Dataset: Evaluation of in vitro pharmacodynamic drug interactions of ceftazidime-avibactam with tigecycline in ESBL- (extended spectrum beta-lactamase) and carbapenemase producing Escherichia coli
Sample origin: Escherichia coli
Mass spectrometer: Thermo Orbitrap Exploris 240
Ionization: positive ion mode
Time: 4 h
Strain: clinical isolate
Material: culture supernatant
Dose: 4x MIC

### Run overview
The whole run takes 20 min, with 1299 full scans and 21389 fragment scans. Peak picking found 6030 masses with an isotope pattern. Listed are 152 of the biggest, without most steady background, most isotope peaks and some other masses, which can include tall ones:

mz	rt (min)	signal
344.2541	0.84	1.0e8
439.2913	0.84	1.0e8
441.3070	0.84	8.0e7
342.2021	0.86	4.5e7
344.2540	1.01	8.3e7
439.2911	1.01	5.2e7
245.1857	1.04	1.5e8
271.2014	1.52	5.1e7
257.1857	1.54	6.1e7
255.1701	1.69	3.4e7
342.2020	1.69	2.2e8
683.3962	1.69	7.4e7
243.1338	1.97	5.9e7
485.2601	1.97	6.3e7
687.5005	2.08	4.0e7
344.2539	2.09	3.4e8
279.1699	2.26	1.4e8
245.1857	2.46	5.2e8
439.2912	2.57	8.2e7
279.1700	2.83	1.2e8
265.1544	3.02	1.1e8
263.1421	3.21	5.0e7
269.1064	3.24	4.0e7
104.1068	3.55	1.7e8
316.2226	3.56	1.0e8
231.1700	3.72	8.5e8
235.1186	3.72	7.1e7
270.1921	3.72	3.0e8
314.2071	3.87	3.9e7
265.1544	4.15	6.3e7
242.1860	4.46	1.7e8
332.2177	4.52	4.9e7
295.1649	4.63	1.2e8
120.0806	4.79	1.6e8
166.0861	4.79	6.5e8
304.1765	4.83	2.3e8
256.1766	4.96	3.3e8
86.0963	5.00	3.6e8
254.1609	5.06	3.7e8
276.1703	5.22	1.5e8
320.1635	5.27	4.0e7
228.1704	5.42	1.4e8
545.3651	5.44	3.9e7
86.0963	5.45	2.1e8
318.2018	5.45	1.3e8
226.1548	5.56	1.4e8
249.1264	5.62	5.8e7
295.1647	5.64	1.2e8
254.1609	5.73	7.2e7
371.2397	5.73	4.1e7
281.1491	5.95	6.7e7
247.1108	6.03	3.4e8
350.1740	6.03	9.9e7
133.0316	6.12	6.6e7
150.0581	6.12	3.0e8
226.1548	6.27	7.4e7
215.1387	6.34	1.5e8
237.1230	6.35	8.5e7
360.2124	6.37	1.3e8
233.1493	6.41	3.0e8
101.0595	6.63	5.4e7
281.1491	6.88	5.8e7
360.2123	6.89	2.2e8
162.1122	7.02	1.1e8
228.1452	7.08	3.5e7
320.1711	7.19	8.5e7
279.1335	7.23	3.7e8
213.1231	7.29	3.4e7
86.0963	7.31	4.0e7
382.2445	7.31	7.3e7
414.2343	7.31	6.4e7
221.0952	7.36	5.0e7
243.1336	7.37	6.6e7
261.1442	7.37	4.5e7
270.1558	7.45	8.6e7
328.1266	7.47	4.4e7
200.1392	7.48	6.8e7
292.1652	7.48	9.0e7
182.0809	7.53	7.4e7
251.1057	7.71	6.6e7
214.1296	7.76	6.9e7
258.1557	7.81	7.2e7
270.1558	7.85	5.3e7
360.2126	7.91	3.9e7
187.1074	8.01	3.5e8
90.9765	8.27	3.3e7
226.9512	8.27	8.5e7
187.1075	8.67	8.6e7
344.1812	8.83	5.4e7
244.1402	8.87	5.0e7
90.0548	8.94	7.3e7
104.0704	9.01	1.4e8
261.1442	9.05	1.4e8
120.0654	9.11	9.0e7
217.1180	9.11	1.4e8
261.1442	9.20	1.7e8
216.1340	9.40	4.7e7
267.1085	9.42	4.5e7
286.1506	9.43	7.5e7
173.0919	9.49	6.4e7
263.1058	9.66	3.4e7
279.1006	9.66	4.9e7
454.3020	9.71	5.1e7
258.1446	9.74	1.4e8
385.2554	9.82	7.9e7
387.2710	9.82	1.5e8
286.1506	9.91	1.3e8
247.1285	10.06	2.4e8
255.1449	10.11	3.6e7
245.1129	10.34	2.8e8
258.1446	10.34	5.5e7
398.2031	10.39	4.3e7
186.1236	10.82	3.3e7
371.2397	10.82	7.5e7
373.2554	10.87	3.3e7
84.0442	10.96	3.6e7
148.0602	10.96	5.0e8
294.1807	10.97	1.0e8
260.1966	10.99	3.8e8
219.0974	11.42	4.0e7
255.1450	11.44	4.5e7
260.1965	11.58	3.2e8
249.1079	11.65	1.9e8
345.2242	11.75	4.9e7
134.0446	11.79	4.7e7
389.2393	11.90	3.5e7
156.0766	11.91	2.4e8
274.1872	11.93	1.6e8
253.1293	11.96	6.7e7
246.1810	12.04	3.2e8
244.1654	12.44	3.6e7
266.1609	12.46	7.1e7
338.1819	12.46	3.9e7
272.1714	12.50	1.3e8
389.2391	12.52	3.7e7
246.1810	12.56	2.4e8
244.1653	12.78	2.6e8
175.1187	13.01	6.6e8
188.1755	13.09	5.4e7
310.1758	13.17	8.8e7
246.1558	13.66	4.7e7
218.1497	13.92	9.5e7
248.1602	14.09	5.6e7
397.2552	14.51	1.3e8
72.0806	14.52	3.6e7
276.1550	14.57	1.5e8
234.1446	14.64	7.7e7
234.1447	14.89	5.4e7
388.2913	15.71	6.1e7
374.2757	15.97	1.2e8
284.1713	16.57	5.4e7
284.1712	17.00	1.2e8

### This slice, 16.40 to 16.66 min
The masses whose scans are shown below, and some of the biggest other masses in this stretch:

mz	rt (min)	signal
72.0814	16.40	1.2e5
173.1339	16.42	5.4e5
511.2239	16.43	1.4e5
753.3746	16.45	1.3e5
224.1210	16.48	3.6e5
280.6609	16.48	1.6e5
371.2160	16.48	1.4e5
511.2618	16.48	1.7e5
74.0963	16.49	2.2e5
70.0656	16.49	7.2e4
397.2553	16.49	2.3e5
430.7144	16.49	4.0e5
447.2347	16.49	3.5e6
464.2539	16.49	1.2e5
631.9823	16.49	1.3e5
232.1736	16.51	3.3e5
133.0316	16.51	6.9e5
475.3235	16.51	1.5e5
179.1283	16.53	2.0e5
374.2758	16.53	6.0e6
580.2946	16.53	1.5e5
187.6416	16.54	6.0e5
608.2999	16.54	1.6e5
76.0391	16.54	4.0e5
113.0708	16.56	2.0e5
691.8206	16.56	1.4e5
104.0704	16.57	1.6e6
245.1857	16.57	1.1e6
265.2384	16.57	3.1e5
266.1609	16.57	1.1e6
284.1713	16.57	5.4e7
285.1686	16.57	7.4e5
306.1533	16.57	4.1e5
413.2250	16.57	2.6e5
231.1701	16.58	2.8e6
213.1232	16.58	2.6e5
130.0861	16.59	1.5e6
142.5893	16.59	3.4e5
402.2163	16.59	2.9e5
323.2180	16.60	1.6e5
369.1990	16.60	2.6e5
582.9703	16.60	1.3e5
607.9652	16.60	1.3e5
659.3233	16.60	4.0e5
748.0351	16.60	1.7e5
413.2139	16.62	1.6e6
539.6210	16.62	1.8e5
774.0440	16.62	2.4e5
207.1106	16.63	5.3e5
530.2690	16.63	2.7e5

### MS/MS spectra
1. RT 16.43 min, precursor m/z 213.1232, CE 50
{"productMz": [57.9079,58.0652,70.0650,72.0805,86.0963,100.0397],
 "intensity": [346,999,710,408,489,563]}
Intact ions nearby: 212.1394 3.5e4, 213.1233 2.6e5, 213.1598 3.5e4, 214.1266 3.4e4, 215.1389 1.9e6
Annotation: Ion formula probably C10H17N2O3+.
Fragment ions:
100.0397 = C4H6NO2+
86.0963 = C5H12N+
72.0805 = C4H10N+
70.0650 = C4H8N+
58.0652 = C3H8N+

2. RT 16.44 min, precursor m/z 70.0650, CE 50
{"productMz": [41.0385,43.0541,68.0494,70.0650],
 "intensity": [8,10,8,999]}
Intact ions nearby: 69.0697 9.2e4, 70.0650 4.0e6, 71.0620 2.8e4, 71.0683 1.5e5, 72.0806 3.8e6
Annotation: The ion is C4H8N+.
Fragment ions:
70.0650 = C4H8N+ (precursor)
43.0541 = C3H7+
41.0385 = C3H5+

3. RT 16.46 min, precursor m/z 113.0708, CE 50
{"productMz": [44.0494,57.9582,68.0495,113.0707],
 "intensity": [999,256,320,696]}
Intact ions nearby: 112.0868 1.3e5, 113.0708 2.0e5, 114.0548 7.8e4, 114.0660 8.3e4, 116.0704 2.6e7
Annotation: Likely formula C5H8N2O ([M+H]+, ion C5H9N2O+).
Fragment ions:
113.0707 = C5H9N2O+ (precursor)
68.0495 = C4H6N+
44.0494 = C2H6N+

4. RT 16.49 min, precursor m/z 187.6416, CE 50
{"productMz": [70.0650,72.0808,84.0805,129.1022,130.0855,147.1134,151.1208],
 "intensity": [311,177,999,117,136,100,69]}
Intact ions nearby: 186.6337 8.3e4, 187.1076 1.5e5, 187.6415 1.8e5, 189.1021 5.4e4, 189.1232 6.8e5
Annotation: Not annotated.

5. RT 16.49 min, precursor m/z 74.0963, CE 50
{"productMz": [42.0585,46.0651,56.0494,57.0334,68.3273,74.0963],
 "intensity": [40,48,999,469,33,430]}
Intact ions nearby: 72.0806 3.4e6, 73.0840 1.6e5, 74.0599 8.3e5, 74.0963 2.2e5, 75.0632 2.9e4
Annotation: Ion formula probably C4H12N+. The spectrum may be mixed.

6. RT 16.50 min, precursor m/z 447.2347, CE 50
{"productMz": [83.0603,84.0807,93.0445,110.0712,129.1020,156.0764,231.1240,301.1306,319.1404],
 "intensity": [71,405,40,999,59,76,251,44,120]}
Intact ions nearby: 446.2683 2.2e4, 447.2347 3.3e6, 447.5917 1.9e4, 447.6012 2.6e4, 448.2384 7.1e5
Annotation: [M+H]+ of C21H30N6O5; probably NCCCCC(N)C(=O)NC(Cc1cnc[nH]1)C(=O)NC(Cc1ccc(O)cc1)C(=O)O or a near isomer. Likely class: Polypeptides.
Fragment ions:
319.1404 = C15H19N4O4+
231.1240 = C12H15N4O+
156.0764 = C6H10N3O2+
129.1020 = C6H13N2O+
110.0712 = C5H8N3+
84.0807 = C5H10N+
83.0603 = C4H7N2+

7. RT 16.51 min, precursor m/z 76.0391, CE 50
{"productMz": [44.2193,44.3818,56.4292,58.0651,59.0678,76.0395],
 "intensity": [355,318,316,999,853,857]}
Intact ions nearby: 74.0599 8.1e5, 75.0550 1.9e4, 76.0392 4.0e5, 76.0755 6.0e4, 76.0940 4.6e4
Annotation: Ion formula probably C2H6NO2+. Much of the strong signal is not assigned to this ion.

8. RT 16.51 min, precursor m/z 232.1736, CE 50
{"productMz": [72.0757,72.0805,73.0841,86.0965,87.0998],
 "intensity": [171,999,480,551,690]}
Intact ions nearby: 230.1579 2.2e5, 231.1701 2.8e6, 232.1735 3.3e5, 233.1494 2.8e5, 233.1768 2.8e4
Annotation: Tentatively ValylIsoleucine, CCC(C)C(NC(=O)C(N)C(C)C)C(=O)O or a related isomer (C11H22N2O3, [M+H]+). Likely class: Carboxylic acids and derivatives. What was isolated is the M+1 isotope of that ion.

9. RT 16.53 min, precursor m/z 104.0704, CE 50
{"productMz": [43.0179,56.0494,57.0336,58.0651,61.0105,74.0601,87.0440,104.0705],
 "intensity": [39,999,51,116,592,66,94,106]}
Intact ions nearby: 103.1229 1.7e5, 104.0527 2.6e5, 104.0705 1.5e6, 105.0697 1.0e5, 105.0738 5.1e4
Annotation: Likely formula C4H9NO2 ([M+H]+, ion C4H10NO2+).
Candidates for C4H9NO2 [M+H]+, with the chance of each:
(3-aminooxetan-3-yl)methanol, NC1(CO)COC1, p=0.11
other, p=0.89
Fragment ions:
104.0705 = C4H10NO2+ (precursor)
87.0440 = C4H7O2+
74.0601 = C3H8NO+
58.0651 = C3H8N+
57.0336 = C3H5O+
56.0494 = C3H6N+

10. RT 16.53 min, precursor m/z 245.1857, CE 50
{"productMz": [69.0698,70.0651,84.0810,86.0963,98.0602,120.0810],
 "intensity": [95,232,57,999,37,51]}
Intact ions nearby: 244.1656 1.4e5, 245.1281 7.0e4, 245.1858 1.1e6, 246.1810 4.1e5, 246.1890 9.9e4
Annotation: Tentatively H-Leu-Ile-OH, CCC(C)C(NC(=O)C(N)CC(C)C)C(=O)O or a related isomer (C12H24N2O3, [M+H]+). Likely class: Carboxylic acids and derivatives.
Fragment ions:
120.0810 = C8H10N+
86.0963 = C5H12N+
84.0810 = C5H10N+
70.0651 = C4H8N+
69.0698 = C5H9+

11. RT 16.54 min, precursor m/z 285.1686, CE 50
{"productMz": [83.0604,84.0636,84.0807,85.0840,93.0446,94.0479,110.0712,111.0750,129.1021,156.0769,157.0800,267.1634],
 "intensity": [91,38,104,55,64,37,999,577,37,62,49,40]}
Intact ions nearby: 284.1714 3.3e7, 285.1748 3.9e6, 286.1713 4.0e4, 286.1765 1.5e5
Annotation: By mass alone: 156.0769 C6H10N3O2+, 110.0712 C5H8N3+, 93.0446 C5H5N2+, 84.0807 C5H10N+, 83.0604 C4H7N2+. Often a marker: 110.0712 (histidine immonium); isomers are possible. The spectrum may be mixed.

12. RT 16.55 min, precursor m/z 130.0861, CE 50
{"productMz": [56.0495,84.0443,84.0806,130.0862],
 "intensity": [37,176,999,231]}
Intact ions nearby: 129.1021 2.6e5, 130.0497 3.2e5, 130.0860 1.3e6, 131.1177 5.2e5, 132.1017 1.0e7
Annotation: Tentatively Pipecolic acid, O=C(O)C1CCCCN1 (C6H11NO2, [M+H]+). Likely class: Carboxylic acids and derivatives.
Candidates for C6H11NO2 [M+H]+, with the chance of each:
Pipecolic acid, O=C(O)C1CCCCN1, p=0.70
other, p=0.30
Fragment ions:
130.0862 = C6H12NO2+ (precursor)
84.0806 = C5H10N+
84.0443 = C4H6NO+

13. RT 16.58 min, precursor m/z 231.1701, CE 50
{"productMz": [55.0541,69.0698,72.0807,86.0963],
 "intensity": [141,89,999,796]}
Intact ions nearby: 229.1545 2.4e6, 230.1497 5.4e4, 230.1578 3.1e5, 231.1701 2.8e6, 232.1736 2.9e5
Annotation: Likely formula C11H22N2O3 ([M+H]+, ion C11H23N2O3+). Likely class: Carboxylic acids and derivatives.
Candidates for C11H22N2O3 [M+H]+, with the chance of each:
Valylleucine, CC(C)CC(NC(=O)C(N)C(C)C)C(=O)O, p=0.13
ValylIsoleucine, CCC(C)C(NC(=O)C(N)C(C)C)C(=O)O, p=0.09
other, p=0.78
Fragment ions:
86.0963 = C5H12N+
72.0807 = C4H10N+
69.0698 = C5H9+
55.0541 = C4H7+

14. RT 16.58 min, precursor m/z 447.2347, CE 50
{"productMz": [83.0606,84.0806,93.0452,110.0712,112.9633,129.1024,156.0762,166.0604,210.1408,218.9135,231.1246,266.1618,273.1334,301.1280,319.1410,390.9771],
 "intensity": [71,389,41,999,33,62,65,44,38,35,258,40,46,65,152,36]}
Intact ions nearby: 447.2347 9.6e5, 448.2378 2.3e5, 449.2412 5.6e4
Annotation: [M+H]+ of C21H30N6O5; probably NCCCCC(N)C(=O)NC(Cc1cnc[nH]1)C(=O)NC(Cc1ccc(O)cc1)C(=O)O or a near isomer. Likely class: Polypeptides.
Fragment ions:
319.1410 = C17H21NO5+•
273.1334 = C14H17N4O2+
231.1246 = C12H15N4O+
166.0604 = C7H8N3O2+
156.0762 = C6H10N3O2+
129.1024 = C6H13N2O+
110.0712 = C5H8N3+
93.0452 = C5H5N2+
84.0806 = C5H10N+
83.0606 = C4H7N2+

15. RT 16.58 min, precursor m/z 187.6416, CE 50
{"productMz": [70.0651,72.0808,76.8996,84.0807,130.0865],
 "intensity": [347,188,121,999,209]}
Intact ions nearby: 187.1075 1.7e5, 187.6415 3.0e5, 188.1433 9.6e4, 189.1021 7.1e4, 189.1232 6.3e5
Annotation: Unassigned.

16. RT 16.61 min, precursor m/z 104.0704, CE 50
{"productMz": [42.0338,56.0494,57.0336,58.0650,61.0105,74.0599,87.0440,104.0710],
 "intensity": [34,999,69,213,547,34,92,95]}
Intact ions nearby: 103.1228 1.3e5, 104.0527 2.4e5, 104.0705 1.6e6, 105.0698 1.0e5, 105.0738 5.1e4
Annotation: Likely formula C4H9NO2 ([M+H]+, ion C4H10NO2+).
Candidates for C4H9NO2 [M+H]+, with the chance of each:
(3-aminooxetan-3-yl)methanol, NC1(CO)COC1, p=0.11
other, p=0.89
Fragment ions:
104.0710 = C4H10NO2+ (precursor)
87.0440 = C4H7O2+
58.0650 = C3H8N+
57.0336 = C3H5O+
56.0494 = C3H6N+

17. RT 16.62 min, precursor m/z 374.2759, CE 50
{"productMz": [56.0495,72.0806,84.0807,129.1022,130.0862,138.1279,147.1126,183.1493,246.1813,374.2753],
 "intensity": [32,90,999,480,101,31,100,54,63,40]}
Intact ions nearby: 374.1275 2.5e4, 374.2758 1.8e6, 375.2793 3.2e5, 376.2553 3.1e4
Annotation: Tentatively lysylvalyllysine, CC(C)C(NC(=O)C(N)CCCCN)C(=O)NC(CCCCN)C(=O)O or a related isomer (C17H35N5O4, [M+H]+). Likely class: Polypeptides.
Fragment ions:
374.2753 = C17H36N5O4+ (precursor)
246.1813 = C11H24N3O3+
183.1493 = C10H19N2O+
147.1126 = C6H15N2O2+
130.0862 = C6H12NO2+
129.1022 = C6H13N2O+
84.0807 = C5H10N+
72.0806 = C4H10N+

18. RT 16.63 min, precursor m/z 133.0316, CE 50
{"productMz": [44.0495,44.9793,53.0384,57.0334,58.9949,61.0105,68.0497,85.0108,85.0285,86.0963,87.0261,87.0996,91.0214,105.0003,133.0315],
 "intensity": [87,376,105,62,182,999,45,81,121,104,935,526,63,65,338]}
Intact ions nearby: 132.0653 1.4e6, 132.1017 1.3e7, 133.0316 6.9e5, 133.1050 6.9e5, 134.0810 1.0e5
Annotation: Precursor loses CH2O2 to 87.0261. By mass alone: 85.0285 C4H5O2+, 57.0334 C3H5O+, 53.0384 C4H5+. The spectrum may be mixed.

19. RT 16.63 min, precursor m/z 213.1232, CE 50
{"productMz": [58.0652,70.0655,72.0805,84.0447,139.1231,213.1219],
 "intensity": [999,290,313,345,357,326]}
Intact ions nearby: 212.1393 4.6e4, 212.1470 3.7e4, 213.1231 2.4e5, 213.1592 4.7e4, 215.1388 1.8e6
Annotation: Likely formula C10H16N2O3 ([M+H]+, ion C10H17N2O3+).
Candidates for C10H16N2O3 [M+H]+, with the chance of each:
N-cyclopropyl-3-formamido-2-oxohexanamide, CCCC(NC=O)C(=O)C(=O)NC1CC1, p=0.11
1,3-Dimethylbarbital, CCC1(CC)C(=O)N(C)C(=O)N(C)C1=O, p=0.03
other, p=0.86
Fragment ions:
213.1219 = C10H17N2O3+ (precursor)
139.1231 = C8H15N2+
84.0447 = C4H6NO+
72.0805 = C4H10N+
70.0655 = C4H8N+
58.0652 = C3H8N+

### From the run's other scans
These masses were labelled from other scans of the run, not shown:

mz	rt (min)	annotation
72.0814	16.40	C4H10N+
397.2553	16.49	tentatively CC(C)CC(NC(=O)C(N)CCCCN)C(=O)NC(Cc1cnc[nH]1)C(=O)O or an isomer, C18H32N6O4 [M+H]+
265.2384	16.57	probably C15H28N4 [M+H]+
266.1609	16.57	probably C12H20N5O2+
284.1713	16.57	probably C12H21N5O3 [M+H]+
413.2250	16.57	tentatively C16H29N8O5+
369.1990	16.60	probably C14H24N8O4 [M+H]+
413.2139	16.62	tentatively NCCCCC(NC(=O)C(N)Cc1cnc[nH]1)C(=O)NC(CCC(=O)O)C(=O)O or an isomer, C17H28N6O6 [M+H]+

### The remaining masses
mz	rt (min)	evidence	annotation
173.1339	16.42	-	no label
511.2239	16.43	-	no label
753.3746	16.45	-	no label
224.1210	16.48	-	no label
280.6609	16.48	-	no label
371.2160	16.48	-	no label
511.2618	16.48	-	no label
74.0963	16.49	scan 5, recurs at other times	tentatively C4H12N+ (the spectrum may be mixed) (perhaps background, or a peak's tail)
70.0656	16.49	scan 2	C4H8N+
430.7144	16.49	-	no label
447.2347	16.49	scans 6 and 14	likely NCCCCC(N)C(=O)NC(Cc1cnc[nH]1)C(=O)NC(Cc1ccc(O)cc1)C(=O)O or an isomer, C21H30N6O5 [M+H]+
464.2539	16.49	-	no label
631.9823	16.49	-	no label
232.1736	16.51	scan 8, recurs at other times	perhaps an isotope peak of C11H23N2O3+ (perhaps background, or a peak's tail)
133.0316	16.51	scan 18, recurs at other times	no label (perhaps background, or a peak's tail)
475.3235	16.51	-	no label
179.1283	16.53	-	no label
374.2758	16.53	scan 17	tentatively lysylvalyllysine or an isomer, C17H35N5O4 [M+H]+
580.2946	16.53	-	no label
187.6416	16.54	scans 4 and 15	no label
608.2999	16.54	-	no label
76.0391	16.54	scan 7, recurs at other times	tentatively C2H6NO2+ (the spectrum may be mixed) (perhaps background, or a peak's tail)
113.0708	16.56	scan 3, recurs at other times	probably C5H8N2O [M+H]+ (perhaps background, or a peak's tail)
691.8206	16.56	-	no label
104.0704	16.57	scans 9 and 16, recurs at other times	probably C4H9NO2 [M+H]+ (perhaps background, or a peak's tail)
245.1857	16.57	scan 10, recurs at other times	tentatively H-Leu-Ile-OH or an isomer, C12H24N2O3 [M+H]+ (perhaps background, or a peak's tail)
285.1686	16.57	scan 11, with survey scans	probably an isotope peak of 284.1713
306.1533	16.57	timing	probably [M+Na]+ of the molecule that gives 284.1713 (C12H21N5O3)
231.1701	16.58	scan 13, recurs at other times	probably C11H22N2O3 [M+H]+ (perhaps background, or a peak's tail)
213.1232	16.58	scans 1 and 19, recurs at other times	probably C10H16N2O3 [M+H]+ (perhaps background, or a peak's tail)
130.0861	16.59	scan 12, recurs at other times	tentatively Pipecolic acid, C6H11NO2 [M+H]+ (perhaps background, or a peak's tail)
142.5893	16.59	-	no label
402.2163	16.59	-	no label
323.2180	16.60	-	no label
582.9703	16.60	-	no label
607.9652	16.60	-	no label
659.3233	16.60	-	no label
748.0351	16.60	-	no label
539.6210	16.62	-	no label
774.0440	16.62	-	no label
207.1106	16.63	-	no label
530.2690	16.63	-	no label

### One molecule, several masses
- At 16.57 min, 2 masses probably come from one molecule, C12H21N5O3: 284.1713 [M+H]+ and 306.1533 [M+Na]+.